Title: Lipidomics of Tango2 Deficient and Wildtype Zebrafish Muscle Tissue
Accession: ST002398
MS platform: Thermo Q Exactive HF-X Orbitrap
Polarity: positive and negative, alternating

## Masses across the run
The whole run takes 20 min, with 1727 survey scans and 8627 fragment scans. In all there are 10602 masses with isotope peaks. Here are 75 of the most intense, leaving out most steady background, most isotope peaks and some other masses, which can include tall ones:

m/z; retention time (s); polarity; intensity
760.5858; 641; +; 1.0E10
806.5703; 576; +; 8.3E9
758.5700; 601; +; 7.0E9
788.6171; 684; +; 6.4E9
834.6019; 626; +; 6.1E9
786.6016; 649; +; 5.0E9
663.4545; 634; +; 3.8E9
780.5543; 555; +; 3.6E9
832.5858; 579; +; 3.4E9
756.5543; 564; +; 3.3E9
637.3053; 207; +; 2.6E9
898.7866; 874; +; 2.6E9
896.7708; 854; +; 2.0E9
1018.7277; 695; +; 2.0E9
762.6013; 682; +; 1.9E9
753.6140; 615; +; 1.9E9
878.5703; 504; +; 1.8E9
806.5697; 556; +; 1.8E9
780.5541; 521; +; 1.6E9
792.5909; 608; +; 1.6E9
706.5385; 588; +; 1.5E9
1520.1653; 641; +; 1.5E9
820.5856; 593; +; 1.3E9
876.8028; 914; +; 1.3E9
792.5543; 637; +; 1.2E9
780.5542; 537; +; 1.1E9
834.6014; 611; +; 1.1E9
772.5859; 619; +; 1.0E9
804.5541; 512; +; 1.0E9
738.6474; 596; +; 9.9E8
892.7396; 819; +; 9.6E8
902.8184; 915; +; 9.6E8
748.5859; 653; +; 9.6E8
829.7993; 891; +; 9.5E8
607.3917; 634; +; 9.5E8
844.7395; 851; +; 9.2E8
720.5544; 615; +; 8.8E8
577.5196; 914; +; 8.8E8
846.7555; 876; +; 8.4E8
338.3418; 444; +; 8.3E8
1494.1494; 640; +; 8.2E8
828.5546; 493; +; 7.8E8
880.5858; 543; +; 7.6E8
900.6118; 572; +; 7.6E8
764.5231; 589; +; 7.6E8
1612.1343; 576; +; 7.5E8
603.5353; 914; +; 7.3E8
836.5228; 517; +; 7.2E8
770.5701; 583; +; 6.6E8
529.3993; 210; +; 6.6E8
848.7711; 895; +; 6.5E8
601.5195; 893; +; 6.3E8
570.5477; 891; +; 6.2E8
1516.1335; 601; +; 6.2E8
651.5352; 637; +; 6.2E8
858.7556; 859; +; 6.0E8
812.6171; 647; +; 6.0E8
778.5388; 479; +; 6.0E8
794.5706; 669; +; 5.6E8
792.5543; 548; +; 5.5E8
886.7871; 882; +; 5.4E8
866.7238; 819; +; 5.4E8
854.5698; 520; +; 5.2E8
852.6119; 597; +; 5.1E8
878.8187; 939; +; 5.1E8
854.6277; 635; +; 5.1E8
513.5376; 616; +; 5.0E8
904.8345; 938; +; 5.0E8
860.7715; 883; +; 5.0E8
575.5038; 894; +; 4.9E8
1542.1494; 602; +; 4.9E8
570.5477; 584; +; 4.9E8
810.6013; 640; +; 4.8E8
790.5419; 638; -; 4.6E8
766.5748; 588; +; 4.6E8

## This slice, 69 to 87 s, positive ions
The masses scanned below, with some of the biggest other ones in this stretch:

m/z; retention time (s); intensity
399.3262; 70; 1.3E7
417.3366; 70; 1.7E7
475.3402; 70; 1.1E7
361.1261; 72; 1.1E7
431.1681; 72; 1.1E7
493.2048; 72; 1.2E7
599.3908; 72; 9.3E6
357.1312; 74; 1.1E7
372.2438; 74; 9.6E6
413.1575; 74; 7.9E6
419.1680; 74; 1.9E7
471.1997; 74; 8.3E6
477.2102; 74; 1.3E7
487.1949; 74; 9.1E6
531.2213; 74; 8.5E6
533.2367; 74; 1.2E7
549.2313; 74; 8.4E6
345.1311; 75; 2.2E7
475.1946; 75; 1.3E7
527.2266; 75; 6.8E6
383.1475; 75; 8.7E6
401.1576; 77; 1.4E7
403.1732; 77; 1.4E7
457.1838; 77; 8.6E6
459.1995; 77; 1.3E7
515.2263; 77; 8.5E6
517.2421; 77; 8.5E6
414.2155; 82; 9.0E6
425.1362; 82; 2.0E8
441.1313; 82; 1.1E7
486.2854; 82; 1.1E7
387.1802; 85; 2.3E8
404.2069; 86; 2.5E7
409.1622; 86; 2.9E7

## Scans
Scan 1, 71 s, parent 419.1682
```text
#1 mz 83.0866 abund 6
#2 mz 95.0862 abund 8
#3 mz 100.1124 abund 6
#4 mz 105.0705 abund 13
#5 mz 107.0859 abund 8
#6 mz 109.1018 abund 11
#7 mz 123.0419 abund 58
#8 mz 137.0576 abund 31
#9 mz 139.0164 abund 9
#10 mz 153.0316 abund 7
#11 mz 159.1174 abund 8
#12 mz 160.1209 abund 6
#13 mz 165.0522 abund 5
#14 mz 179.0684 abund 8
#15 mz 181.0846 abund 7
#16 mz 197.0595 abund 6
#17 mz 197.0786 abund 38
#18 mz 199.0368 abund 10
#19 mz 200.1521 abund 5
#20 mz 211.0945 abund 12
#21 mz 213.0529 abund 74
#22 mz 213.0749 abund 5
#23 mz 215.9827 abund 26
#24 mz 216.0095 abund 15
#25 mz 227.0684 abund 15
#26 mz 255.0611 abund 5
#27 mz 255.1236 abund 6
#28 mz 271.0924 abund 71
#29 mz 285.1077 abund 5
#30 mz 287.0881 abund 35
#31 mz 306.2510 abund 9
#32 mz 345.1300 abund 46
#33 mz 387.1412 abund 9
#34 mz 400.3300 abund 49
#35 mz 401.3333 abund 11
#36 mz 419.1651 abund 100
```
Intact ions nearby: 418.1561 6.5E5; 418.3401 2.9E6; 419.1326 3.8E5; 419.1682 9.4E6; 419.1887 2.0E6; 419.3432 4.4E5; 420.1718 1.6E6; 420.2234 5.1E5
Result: Low-mass fragments fit 159.1174 C12H15+, 109.1018 C8H13+, 107.0859 C8H11+, 105.0705 C8H9+, 100.1124 C6H14N+, 95.0862 C7H11+, 83.0866 C6H11+.

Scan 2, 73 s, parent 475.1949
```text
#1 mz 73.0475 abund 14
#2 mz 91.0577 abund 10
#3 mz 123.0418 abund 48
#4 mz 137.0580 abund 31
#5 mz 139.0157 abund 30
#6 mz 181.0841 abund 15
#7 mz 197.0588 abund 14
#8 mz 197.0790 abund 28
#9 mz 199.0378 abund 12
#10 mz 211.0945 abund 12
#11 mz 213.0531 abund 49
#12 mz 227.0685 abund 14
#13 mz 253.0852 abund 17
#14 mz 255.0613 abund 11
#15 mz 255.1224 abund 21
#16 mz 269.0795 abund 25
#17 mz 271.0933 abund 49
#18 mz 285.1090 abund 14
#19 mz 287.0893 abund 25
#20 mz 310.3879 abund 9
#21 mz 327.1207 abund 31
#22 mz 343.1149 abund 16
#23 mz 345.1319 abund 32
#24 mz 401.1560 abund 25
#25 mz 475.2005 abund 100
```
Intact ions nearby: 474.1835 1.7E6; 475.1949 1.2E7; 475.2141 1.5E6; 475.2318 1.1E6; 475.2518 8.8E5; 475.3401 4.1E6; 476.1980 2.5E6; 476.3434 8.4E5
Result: Reads as metal adduct ion. (p = 0.54)

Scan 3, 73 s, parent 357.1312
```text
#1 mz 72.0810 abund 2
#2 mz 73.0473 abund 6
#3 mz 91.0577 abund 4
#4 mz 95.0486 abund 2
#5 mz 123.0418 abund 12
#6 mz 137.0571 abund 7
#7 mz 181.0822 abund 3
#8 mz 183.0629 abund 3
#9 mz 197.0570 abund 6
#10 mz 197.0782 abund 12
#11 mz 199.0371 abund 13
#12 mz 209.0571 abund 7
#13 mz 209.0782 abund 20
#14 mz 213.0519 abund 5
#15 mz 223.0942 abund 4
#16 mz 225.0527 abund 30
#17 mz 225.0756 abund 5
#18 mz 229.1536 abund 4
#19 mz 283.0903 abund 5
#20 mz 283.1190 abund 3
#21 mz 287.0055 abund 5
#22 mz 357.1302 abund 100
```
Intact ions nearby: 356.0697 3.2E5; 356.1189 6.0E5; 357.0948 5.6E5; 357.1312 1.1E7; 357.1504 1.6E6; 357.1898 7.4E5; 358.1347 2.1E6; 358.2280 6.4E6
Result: Low-mass fragments fit 72.0810 C4H10N+.

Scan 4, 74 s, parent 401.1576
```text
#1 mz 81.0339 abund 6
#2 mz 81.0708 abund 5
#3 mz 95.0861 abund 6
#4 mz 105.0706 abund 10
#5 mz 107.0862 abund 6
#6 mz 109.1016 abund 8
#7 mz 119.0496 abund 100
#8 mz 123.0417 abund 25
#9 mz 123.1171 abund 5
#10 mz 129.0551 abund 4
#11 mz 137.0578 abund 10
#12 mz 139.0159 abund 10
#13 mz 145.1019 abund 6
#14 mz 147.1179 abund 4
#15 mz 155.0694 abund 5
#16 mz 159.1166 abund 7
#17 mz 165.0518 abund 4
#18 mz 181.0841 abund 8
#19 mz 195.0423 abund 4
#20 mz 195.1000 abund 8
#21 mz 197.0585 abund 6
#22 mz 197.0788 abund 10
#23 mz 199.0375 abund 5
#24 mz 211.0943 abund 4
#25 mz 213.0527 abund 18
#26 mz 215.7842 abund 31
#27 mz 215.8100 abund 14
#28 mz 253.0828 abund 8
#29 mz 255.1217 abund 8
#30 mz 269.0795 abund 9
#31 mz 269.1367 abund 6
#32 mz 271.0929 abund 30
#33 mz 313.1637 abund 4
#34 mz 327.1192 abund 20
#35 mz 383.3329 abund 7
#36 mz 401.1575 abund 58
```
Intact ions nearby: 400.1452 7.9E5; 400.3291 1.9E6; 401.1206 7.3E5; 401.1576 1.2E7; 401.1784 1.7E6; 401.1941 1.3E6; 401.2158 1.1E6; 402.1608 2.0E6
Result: Tentative composition C20H26NaO7+. A better scan would help confirm this. (p = 0.82).
Fragment ions: 81.0339 = C5H5O+; 81.0708 = C6H9+; 95.0861 = C7H11+; 105.0706 = C8H9+; 107.0862 = C8H11+; 109.1016 = C8H13+; 119.0496 = C8H7O+; 123.0417 = C5H8NaO2+; 123.1171 = C9H15+; 129.0551 = C6H9O3+; 137.0578 = C6H10NaO2+; 145.1019 = C11H13+; 147.1179 = C11H15+; 155.0694 = C6H12NaO3+; 159.1166 = C12H15+; 181.0841 = C8H14NaO3+; 195.0423 = C11H8NaO2+; 195.1000 = C9H16NaO3+; 197.0585 = C11H10NaO2+; 197.0788 = C8H14NaO4+; 199.0375 = C10H8NaO3+; 213.0527 = C11H10NaO3+; 255.1217 = C11H20NaO5+; 269.0795 = C14H14NaO4+; 269.1367 = C12H22NaO5+; 401.1575 = C20H26NaO7+ precursor

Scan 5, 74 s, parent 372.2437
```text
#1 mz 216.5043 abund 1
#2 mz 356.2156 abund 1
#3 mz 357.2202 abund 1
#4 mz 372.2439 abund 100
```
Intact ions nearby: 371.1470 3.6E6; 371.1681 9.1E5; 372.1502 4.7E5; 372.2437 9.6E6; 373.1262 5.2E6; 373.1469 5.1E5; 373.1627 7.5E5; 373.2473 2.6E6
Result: The ion is C25H30N3+.

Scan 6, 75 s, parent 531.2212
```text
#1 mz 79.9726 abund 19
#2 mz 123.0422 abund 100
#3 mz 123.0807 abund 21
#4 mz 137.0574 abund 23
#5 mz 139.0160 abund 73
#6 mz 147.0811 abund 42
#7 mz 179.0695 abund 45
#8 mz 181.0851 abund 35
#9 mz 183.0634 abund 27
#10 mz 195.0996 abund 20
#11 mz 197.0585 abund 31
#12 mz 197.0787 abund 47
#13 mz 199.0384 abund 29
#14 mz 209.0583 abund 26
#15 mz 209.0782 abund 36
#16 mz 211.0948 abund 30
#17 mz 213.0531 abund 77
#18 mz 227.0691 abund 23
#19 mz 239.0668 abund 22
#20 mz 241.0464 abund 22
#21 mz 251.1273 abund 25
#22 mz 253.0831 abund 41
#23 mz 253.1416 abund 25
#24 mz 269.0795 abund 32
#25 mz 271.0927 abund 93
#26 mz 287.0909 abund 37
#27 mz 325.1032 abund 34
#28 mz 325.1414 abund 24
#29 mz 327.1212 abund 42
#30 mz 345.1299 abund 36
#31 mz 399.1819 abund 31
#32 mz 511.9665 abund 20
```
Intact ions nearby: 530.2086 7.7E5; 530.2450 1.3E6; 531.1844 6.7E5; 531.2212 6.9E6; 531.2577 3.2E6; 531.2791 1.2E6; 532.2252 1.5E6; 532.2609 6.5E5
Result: Unknown.

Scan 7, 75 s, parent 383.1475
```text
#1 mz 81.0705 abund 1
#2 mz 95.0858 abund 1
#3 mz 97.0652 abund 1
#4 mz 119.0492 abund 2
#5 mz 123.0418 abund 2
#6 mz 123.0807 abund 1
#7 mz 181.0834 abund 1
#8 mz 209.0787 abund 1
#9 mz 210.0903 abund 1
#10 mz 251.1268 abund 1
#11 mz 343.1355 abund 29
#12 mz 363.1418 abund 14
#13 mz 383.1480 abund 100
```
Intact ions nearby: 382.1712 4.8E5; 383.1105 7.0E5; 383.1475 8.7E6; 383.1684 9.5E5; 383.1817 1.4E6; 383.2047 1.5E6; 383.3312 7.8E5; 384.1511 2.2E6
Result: Tentative composition C20H24NaO6+. Another ion of the same compound would help confirm this.

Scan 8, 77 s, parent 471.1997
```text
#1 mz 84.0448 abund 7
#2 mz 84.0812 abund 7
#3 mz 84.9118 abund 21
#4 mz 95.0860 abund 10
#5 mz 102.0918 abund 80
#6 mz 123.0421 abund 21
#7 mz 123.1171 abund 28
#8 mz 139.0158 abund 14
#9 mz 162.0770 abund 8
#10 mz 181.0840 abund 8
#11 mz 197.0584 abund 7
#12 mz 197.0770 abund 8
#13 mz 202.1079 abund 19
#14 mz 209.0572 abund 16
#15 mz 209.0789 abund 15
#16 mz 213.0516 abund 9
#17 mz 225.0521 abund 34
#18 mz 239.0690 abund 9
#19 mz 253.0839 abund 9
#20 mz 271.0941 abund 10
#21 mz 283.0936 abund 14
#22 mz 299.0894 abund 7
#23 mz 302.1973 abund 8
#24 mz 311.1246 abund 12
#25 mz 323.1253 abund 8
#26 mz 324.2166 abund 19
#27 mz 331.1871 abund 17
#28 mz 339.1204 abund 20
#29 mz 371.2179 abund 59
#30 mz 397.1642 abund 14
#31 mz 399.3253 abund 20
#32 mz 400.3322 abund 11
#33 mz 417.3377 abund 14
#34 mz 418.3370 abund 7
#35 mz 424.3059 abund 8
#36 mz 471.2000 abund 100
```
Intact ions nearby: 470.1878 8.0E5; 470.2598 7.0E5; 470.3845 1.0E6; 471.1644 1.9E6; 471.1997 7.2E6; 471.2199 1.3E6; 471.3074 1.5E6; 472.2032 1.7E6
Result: Low-mass fragments fit 123.1171 C9H15+, 102.0918 C5H12NO+, 95.0860 C7H11+, 84.0812 C5H10N+, 84.0448 C4H6NO+.

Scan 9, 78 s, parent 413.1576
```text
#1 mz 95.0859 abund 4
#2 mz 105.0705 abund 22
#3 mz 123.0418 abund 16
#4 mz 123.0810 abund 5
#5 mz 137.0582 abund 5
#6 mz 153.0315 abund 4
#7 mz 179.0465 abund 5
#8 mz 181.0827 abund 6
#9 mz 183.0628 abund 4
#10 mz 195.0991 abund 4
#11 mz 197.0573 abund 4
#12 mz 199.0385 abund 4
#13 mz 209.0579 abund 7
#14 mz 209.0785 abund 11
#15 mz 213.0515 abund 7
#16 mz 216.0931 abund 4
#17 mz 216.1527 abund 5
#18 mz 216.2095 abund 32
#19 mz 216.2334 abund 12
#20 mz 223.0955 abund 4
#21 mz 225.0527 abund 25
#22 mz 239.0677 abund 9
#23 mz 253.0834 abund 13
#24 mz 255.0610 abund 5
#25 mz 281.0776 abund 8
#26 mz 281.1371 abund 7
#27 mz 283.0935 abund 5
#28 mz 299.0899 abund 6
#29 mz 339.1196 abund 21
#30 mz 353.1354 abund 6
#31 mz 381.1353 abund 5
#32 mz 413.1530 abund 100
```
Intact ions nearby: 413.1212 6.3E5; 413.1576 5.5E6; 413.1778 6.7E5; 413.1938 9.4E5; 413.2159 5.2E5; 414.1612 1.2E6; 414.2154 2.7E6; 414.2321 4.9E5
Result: Low-mass fragments fit 123.0810 C8H11O+, 105.0705 C8H9+, 95.0859 C7H11+.

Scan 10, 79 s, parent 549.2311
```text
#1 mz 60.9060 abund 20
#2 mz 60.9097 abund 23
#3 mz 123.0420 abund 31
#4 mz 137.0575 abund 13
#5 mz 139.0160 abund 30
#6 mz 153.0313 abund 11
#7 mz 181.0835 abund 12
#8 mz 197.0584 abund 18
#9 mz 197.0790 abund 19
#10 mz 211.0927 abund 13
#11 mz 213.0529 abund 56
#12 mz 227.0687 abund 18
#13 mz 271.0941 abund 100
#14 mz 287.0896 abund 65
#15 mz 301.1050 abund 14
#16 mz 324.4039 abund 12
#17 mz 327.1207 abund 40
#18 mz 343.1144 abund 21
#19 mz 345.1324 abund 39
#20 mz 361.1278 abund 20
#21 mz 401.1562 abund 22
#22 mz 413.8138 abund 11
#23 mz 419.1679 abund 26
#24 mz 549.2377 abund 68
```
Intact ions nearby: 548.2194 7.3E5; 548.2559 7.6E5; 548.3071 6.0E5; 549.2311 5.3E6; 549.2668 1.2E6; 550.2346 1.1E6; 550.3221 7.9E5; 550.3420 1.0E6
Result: Not annotated.

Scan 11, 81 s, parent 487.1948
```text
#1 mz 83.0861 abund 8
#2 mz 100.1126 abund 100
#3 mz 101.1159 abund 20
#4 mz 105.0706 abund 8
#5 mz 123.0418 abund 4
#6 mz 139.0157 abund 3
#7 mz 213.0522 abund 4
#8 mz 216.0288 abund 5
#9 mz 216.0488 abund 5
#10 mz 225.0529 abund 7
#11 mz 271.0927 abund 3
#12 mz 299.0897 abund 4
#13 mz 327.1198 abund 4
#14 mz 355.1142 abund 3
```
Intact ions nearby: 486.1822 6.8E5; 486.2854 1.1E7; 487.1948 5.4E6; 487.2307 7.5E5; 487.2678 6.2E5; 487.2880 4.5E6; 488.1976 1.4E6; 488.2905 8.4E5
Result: Low-mass fragments fit 105.0706 C8H9+, 100.1126 C6H14N+, 83.0861 C6H11+. The spectrum may be mixed.

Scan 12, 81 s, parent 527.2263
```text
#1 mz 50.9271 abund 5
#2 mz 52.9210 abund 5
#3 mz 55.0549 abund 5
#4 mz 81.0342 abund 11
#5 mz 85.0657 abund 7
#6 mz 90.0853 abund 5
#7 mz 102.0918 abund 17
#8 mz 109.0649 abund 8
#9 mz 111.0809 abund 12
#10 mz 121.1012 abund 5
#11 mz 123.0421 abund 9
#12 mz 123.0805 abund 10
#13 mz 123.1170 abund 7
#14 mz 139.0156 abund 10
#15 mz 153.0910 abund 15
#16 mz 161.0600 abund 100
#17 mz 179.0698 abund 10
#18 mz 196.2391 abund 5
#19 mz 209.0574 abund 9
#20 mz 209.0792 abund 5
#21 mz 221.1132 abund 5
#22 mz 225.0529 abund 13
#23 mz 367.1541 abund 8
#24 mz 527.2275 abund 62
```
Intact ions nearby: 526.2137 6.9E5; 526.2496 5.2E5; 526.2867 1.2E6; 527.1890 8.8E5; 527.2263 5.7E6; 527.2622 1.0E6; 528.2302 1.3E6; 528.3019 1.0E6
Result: Low-mass fragments fit 123.1170 C9H15+, 121.1012 C9H13+, 111.0809 C7H11O+, 102.0918 C5H12NO+, 85.0657 C5H9O+, 81.0342 C5H5O+, 55.0549 C4H7+.

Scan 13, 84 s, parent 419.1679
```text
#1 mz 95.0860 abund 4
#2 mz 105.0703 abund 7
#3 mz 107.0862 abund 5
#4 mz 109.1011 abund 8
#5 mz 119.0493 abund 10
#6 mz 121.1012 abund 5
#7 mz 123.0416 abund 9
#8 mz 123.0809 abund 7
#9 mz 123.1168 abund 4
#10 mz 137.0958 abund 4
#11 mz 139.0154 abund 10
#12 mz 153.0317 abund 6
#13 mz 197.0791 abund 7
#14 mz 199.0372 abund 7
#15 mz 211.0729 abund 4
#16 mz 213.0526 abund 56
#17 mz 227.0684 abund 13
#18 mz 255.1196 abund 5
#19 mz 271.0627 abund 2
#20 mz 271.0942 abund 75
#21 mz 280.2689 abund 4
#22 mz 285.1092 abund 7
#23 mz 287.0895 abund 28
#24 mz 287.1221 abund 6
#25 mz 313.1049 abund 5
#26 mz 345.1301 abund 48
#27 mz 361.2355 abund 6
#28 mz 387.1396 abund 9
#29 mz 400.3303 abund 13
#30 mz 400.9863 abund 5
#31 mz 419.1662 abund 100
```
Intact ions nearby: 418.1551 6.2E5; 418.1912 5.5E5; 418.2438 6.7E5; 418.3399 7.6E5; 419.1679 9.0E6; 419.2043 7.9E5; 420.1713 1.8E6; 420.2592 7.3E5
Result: Low-mass fragments fit 123.1168 C9H15+, 121.1012 C9H13+, 109.1011 C8H13+, 107.0862 C8H11+, 105.0703 C8H9+, 95.0860 C7H11+.

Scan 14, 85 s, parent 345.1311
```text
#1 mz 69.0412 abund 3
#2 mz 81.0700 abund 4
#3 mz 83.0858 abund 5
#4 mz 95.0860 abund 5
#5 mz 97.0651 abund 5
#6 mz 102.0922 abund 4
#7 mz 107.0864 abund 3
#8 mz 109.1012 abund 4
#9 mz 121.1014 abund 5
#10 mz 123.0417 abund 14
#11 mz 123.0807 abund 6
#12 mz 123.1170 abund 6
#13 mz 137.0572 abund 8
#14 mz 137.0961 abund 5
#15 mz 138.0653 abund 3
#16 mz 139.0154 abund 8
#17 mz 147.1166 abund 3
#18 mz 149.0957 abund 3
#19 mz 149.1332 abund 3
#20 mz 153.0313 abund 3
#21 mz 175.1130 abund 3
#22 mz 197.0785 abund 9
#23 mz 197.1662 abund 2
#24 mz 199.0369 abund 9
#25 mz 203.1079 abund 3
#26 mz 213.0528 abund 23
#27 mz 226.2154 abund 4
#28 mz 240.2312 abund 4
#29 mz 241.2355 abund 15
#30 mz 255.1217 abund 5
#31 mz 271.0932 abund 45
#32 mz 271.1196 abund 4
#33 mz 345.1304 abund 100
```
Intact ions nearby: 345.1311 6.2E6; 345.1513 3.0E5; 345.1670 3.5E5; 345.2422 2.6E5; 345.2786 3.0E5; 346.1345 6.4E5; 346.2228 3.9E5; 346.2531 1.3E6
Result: Low-mass fragments fit 149.1332 C11H17+, 147.1166 C11H15+, 123.1170 C9H15+, 121.1014 C9H13+, 109.1012 C8H13+, 107.0864 C8H11+, 102.0922 C5H12NO+, 95.0860 C7H11+, 83.0858 C6H11+, 81.0700 C6H9+.

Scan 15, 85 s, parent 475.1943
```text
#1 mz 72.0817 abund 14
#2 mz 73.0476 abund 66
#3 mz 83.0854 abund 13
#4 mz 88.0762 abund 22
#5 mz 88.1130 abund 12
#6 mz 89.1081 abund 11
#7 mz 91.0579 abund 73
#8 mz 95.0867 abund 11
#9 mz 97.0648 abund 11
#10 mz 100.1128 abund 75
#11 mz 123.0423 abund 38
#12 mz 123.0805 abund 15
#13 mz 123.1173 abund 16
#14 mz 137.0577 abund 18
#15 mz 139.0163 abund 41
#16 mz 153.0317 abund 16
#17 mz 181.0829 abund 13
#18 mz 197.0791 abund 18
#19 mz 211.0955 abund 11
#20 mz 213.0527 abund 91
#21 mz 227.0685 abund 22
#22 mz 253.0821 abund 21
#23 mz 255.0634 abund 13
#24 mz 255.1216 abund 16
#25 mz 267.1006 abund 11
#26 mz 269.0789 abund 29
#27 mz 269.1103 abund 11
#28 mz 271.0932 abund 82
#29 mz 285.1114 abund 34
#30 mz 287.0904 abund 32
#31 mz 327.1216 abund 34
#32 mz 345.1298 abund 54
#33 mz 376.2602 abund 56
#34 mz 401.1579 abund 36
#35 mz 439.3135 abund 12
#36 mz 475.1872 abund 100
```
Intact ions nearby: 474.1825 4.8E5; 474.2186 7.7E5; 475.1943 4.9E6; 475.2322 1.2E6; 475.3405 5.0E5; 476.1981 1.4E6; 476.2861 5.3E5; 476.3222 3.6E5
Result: Tentative composition C23H32NaO9+. Another ion of the same compound would help confirm this. (p = 0.58).
Fragment ions: 83.0854 = C6H11+; 95.0867 = C7H11+; 97.0648 = C6H9O+; 123.0423 = C5H8NaO2+; 123.0805 = C8H11O+; 123.1173 = C9H15+; 137.0577 = C6H10NaO2+; 153.0317 = C9H6NaO+; 197.0791 = C8H14NaO4+; 211.0955 = C9H16NaO4+; 213.0527 = C11H10NaO3+; 227.0685 = C12H12NaO3+; 255.0634 = C13H12NaO4+; 255.1216 = C11H20NaO5+; 267.1006 = C15H16NaO3+; 269.0789 = C14H14NaO4+; 285.1114 = C15H18NaO4+; 287.0904 = C14H16NaO5+; 327.1216 = C17H20NaO5+; 401.1579 = C20H26NaO7+ (C3H6O2 lost)

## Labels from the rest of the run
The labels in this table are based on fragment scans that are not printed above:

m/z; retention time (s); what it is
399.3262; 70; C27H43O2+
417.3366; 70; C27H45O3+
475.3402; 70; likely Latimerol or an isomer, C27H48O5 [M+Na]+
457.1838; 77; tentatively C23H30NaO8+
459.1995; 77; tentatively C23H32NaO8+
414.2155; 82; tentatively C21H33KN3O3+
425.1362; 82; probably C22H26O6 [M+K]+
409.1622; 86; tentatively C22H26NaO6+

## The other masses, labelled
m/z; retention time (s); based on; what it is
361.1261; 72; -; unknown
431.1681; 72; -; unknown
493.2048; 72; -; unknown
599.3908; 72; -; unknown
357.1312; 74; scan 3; unknown
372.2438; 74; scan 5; probably C25H30N3+
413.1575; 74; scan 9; unknown
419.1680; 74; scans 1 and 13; unknown
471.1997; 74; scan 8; unknown
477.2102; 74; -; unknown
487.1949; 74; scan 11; unknown
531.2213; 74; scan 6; unknown
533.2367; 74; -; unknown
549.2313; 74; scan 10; unknown
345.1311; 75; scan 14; unknown
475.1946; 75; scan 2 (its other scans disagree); probably a metal adduct ion
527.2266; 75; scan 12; unknown
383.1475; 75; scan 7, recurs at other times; tentatively C20H24NaO6+ (perhaps background, or a peak's tail)
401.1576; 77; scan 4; tentatively C20H26NaO7+
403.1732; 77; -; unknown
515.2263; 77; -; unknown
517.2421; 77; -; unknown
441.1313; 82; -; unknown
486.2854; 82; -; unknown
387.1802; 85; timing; probably [M+H]+ of the molecule that gives 425.1362 (C22H26O6)
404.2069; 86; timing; probably [M+NH4]+ of the molecule that gives 409.1622 (tentatively C22H26O6)

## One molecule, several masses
- At 82 s, 2 masses probably come from one molecule, C22H26O6: 425.1362 [M+K]+ and 387.1802 [M+H]+.
- At 86 s, 2 masses probably come from one molecule, C22H26O6: 409.1622 [M+Na]+ and 404.2069 [M+NH4]+.